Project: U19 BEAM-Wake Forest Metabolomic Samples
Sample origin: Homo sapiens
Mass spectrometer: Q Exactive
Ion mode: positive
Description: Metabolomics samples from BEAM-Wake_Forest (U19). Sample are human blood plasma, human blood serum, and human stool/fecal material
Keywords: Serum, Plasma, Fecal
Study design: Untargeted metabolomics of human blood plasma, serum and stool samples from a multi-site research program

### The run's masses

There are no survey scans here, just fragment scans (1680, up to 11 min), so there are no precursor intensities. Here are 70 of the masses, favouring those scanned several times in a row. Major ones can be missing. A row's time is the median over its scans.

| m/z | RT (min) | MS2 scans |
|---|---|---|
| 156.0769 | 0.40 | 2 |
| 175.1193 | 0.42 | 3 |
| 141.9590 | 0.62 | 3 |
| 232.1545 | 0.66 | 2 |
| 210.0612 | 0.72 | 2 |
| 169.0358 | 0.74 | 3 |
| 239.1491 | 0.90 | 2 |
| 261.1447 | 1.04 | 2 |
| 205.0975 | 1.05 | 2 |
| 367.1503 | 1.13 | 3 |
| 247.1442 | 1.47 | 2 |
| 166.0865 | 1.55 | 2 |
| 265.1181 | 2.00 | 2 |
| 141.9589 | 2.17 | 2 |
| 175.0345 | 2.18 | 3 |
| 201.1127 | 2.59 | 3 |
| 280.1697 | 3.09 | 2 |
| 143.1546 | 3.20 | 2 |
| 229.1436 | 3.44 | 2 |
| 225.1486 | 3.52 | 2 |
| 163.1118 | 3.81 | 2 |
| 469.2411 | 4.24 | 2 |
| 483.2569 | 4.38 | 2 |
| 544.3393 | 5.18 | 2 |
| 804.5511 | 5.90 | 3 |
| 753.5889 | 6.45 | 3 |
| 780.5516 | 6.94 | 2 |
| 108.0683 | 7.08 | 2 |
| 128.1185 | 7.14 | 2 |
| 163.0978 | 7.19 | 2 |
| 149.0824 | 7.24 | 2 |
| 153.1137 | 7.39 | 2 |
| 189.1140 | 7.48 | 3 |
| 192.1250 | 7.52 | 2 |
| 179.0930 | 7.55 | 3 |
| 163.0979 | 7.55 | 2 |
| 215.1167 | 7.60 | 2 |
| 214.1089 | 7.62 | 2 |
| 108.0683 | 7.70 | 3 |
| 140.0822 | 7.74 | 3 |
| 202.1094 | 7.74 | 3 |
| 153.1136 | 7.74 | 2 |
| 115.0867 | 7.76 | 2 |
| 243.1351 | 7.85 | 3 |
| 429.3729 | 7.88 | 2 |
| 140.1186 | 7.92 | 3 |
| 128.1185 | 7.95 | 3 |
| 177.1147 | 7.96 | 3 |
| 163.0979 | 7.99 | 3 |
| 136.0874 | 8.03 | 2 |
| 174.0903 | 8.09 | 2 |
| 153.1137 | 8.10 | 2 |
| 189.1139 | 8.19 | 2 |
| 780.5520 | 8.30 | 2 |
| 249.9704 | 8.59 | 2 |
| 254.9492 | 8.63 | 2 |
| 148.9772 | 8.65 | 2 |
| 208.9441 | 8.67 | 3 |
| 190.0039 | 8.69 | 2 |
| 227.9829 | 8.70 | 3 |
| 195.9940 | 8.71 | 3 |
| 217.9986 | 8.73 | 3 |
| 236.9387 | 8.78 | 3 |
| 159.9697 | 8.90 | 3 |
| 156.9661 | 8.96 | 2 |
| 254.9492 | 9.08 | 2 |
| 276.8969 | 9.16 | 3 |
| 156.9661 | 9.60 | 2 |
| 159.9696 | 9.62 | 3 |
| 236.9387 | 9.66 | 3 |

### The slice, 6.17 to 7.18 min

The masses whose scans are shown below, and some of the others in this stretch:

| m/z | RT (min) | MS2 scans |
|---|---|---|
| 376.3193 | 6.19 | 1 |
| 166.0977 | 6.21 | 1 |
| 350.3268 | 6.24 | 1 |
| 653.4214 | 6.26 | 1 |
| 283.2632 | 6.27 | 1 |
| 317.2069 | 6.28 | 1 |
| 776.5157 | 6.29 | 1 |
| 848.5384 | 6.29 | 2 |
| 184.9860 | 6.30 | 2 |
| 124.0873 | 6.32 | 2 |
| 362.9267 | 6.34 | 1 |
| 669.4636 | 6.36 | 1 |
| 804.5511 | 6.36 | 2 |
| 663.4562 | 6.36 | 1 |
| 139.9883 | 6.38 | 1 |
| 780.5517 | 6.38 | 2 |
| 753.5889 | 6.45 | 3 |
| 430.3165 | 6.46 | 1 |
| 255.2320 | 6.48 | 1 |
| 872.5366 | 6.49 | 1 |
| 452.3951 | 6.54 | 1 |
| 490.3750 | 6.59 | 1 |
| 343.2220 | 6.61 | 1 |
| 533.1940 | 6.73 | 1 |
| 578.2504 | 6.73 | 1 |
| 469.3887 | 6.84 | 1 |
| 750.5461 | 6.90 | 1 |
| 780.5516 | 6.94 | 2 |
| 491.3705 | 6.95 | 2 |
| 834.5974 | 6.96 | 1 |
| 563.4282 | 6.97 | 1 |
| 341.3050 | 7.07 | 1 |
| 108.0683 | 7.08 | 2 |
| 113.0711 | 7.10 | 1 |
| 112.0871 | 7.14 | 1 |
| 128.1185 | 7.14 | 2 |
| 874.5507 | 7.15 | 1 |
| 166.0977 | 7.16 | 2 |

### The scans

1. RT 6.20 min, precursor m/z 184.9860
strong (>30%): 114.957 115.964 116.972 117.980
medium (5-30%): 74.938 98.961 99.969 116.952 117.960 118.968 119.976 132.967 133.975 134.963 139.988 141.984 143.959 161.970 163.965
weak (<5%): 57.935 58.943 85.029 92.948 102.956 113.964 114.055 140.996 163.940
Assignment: Likely inorganic or metal-containing ion. Confidence 0.80.

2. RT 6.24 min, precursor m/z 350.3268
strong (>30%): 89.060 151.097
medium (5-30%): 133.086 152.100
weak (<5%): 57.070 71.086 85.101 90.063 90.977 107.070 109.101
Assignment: Tentatively 2-[2-(2-tridecoxyethoxy)ethoxy]ethanol, CCCCCCCCCCCCCOCCOCCOCCO or a related isomer (C19H40O4, [M+NH4]+). Confidence 0.50. Class: Organooxygen compounds.
Peaks: m/z 151.097 C6H15O4+ | m/z 107.070 C4H11O3+

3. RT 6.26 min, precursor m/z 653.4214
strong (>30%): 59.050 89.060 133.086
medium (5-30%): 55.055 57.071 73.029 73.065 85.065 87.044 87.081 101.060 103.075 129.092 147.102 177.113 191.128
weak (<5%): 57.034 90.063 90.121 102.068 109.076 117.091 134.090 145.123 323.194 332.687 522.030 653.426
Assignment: Small ions: 147.102 C7H15O3+, 133.086 C6H13O3+, 129.092 C7H13O2+, 103.075 C5H11O2+, 101.060 C5H9O2+, 89.060 C4H9O2+, 87.081 C5H11O+, 87.044 C4H7O2+, 85.065 C5H9O+, 73.065 C4H9O+, 73.029 C3H5O2+, 59.050 C3H7O+. Possible markers: 133.086 (polyethylene glycol unit), 89.060 (polyethylene glycol unit). No confident formula. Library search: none.

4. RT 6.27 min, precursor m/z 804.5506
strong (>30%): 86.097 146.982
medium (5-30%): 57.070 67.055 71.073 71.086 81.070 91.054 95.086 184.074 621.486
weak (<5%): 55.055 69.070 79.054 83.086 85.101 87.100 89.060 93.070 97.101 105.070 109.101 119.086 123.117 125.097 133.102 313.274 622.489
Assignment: C44H80NNaO8P+; most likely C44H80NO8P as [M+Na]+. No structure assigned. Confidence 0.75. Class: Glycerophospholipids.
Peaks: m/z 313.274 C19H37O3+ | m/z 146.982 C2H5NaO4P+ | m/z 119.086 C9H11+ | m/z 109.101 C8H13+ | m/z 105.070 C8H9+ | m/z 95.086 C7H11+ | m/z 93.070 C7H9+ | m/z 91.054 C7H7+ | m/z 86.097 C5H12N+ | m/z 85.101 C6H13+ | m/z 81.070 C6H9+ | m/z 79.054 C6H7+ | m/z 71.086 C5H11+ | m/z 69.070 C5H9+ | m/z 67.055 C5H7+ | m/z 57.070 C4H9+

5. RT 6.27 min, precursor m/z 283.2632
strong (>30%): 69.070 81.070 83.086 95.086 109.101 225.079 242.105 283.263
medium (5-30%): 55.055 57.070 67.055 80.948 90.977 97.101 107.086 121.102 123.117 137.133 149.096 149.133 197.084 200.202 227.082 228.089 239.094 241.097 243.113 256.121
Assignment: The ion is C18H35O2+. Confidence 1.00.
Peaks: m/z 283.263 C18H35O2+ (precursor) | m/z 149.133 C11H17+ | m/z 137.133 C10H17+ | m/z 123.117 C9H15+ | m/z 121.102 C9H13+ | m/z 109.101 C8H13+ | m/z 107.086 C8H11+ | m/z 97.101 C7H13+ | m/z 95.086 C7H11+ | m/z 83.086 C6H11+ | m/z 81.070 C6H9+ | m/z 69.070 C5H9+ | m/z 67.055 C5H7+ | m/z 57.070 C4H9+ | m/z 55.055 C4H7+

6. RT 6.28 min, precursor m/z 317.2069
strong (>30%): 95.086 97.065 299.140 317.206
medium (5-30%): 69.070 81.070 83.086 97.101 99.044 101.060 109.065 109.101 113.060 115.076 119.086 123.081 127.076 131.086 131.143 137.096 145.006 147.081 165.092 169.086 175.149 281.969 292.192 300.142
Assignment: Small ions: 169.086 C9H13O3+, 137.096 C9H13O+, 131.143 C8H19O+, 131.086 C10H11+, 127.076 C7H11O2+, 123.081 C8H11O+, 119.086 C9H11+, 115.076 C6H11O2+, 113.060 C6H9O2+, 109.101 C8H13+, 109.065 C7H9O+, 101.060 C5H9O2+, 99.044 C5H7O2+, 97.101 C7H13+, 97.065 C6H9O+, 95.086 C7H11+, 83.086 C6H11+, 81.070 C6H9+, 69.070 C5H9+. No confident formula. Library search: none.

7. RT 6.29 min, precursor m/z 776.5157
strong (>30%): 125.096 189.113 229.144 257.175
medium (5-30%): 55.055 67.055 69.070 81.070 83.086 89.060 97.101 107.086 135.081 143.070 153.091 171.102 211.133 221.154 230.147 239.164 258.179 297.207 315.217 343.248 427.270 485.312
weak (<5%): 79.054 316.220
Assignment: C40H74NO13+; most likely C40H70O13 as [M+NH4]+. No structure assigned. Confidence 0.80.
Peaks: m/z 485.312 C26H45O8+ | m/z 427.270 C23H39O7+ | m/z 343.248 C19H35O5+ | m/z 315.217 C17H31O5+ | m/z 297.207 C17H29O4+ | m/z 257.175 C14H25O4+ | m/z 239.164 C14H23O3+ | m/z 229.144 C12H21O4+ | m/z 221.154 C14H21O2+ | m/z 211.133 C12H19O3+ | m/z 189.113 C9H17O4+ | m/z 171.102 C9H15O3+ | m/z 153.091 C9H13O2+ | m/z 143.070 C7H11O3+ | m/z 135.081 C9H11O+ | m/z 125.096 C8H13O+ | m/z 107.086 C8H11+ | m/z 97.101 C7H13+ | m/z 89.060 C4H9O2+ | m/z 83.086 C6H11+ | m/z 81.070 C6H9+ | m/z 79.054 C6H7+ | m/z 69.070 C5H9+ | m/z 67.055 C5H7+ | m/z 55.055 C4H7+

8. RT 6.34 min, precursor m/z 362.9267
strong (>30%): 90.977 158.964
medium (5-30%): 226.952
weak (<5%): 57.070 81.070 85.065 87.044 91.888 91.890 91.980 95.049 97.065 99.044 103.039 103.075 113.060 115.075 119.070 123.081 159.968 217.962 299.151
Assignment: Likely salt cluster ion. Confidence 0.94.

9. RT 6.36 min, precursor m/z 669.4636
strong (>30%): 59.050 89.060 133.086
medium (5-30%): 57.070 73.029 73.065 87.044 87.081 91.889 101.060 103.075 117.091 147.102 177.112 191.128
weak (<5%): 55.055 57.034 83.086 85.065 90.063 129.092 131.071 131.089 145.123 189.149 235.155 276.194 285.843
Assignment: Small ions: 147.102 C7H15O3+, 133.086 C6H13O3+, 117.091 C6H13O2+, 103.075 C5H11O2+, 101.060 C5H9O2+, 89.060 C4H9O2+, 87.081 C5H11O+, 87.044 C4H7O2+, 73.065 C4H9O+, 73.029 C3H5O2+, 59.050 C3H7O+. Possible markers: 133.086 (polyethylene glycol unit), 89.060 (polyethylene glycol unit). No confident formula. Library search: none.

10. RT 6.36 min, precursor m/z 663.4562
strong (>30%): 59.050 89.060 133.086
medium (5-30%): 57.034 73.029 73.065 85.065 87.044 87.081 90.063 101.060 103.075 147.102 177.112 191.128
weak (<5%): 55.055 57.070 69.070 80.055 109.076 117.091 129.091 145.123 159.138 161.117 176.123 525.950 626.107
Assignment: Small ions: 147.102 C7H15O3+, 133.086 C6H13O3+, 103.075 C5H11O2+, 101.060 C5H9O2+, 89.060 C4H9O2+, 87.081 C5H11O+, 87.044 C4H7O2+, 85.065 C5H9O+, 73.065 C4H9O+, 73.029 C3H5O2+, 59.050 C3H7O+, 57.034 C3H5O+. Possible markers: 133.086 (polyethylene glycol unit), 89.060 (polyethylene glycol unit). No confident formula. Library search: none.

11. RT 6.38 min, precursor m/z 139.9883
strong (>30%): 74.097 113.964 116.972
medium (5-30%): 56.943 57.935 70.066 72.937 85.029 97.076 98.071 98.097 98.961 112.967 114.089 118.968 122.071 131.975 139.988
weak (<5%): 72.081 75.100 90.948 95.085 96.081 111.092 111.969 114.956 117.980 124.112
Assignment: Likely inorganic or metal-containing ion. A better scan would help confirm this. Confidence 0.78.

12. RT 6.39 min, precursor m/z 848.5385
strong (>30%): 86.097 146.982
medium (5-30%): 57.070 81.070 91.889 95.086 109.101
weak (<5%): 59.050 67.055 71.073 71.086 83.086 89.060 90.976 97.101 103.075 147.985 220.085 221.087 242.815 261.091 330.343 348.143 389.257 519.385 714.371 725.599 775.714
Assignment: Small ions: 109.101 C8H13+, 95.086 C7H11+, 86.097 C5H12N+, 81.070 C6H9+, 57.070 C4H9+. Possible markers: 86.097 (leucine or isoleucine immonium). No confident formula. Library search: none.

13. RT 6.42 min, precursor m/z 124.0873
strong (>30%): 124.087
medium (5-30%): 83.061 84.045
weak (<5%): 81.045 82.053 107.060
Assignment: The ion is C6H10N3+.

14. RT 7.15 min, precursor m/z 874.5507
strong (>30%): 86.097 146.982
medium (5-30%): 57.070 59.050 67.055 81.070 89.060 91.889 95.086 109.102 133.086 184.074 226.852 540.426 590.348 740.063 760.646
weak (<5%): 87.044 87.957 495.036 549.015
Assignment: Small ions: 133.086 C6H13O3+, 109.102 C8H13+, 95.086 C7H11+, 89.060 C4H9O2+, 86.097 C5H12N+, 81.070 C6H9+, 67.055 C5H7+, 59.050 C3H7O+. No confident formula. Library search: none.

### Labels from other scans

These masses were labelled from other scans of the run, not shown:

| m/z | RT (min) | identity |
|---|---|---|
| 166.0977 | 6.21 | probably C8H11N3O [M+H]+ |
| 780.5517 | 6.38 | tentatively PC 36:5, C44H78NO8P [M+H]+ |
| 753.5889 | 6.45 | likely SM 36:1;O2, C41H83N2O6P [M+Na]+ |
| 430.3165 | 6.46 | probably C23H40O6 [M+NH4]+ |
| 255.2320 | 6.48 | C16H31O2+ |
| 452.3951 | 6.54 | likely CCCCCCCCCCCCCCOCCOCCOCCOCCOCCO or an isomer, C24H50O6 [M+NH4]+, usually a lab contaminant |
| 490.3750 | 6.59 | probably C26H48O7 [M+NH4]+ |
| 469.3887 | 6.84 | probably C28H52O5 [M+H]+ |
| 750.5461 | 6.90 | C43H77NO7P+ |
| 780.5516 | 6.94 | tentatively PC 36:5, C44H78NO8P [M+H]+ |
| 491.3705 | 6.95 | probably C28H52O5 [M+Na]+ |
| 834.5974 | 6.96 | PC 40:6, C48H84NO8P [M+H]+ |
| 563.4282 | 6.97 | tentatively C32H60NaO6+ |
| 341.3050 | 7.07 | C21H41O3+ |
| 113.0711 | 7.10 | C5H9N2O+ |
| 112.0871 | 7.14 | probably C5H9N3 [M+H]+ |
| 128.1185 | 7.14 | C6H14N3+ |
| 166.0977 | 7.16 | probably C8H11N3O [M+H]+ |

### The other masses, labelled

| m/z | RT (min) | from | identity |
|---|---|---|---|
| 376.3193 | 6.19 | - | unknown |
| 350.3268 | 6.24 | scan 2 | tentatively 2-[2-(2-tridecoxyethoxy)ethoxy]ethanol or an isomer, C19H40O4 [M+NH4]+, usually a lab contaminant |
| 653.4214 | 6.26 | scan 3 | unknown |
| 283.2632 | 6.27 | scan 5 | C18H35O2+ |
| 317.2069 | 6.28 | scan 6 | unknown |
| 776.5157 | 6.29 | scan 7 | probably C40H70O13 [M+NH4]+ |
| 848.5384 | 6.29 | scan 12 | unknown |
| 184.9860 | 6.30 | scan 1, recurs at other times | probably an inorganic or metal-containing ion (perhaps background, or a peak's tail) |
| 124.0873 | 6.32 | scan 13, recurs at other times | probably C6H10N3+ (perhaps background, or a peak's tail) |
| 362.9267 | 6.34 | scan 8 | probably a salt cluster ion |
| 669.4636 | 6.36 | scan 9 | unknown |
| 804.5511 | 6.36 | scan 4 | probably C44H80NO8P [M+Na]+ |
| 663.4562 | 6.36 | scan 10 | unknown |
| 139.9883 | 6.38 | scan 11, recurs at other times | probably an inorganic or metal-containing ion (perhaps background, or a peak's tail) |
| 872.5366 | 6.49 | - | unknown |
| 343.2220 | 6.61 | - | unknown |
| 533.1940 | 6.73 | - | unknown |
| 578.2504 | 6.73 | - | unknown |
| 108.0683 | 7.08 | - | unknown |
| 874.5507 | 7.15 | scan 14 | unknown |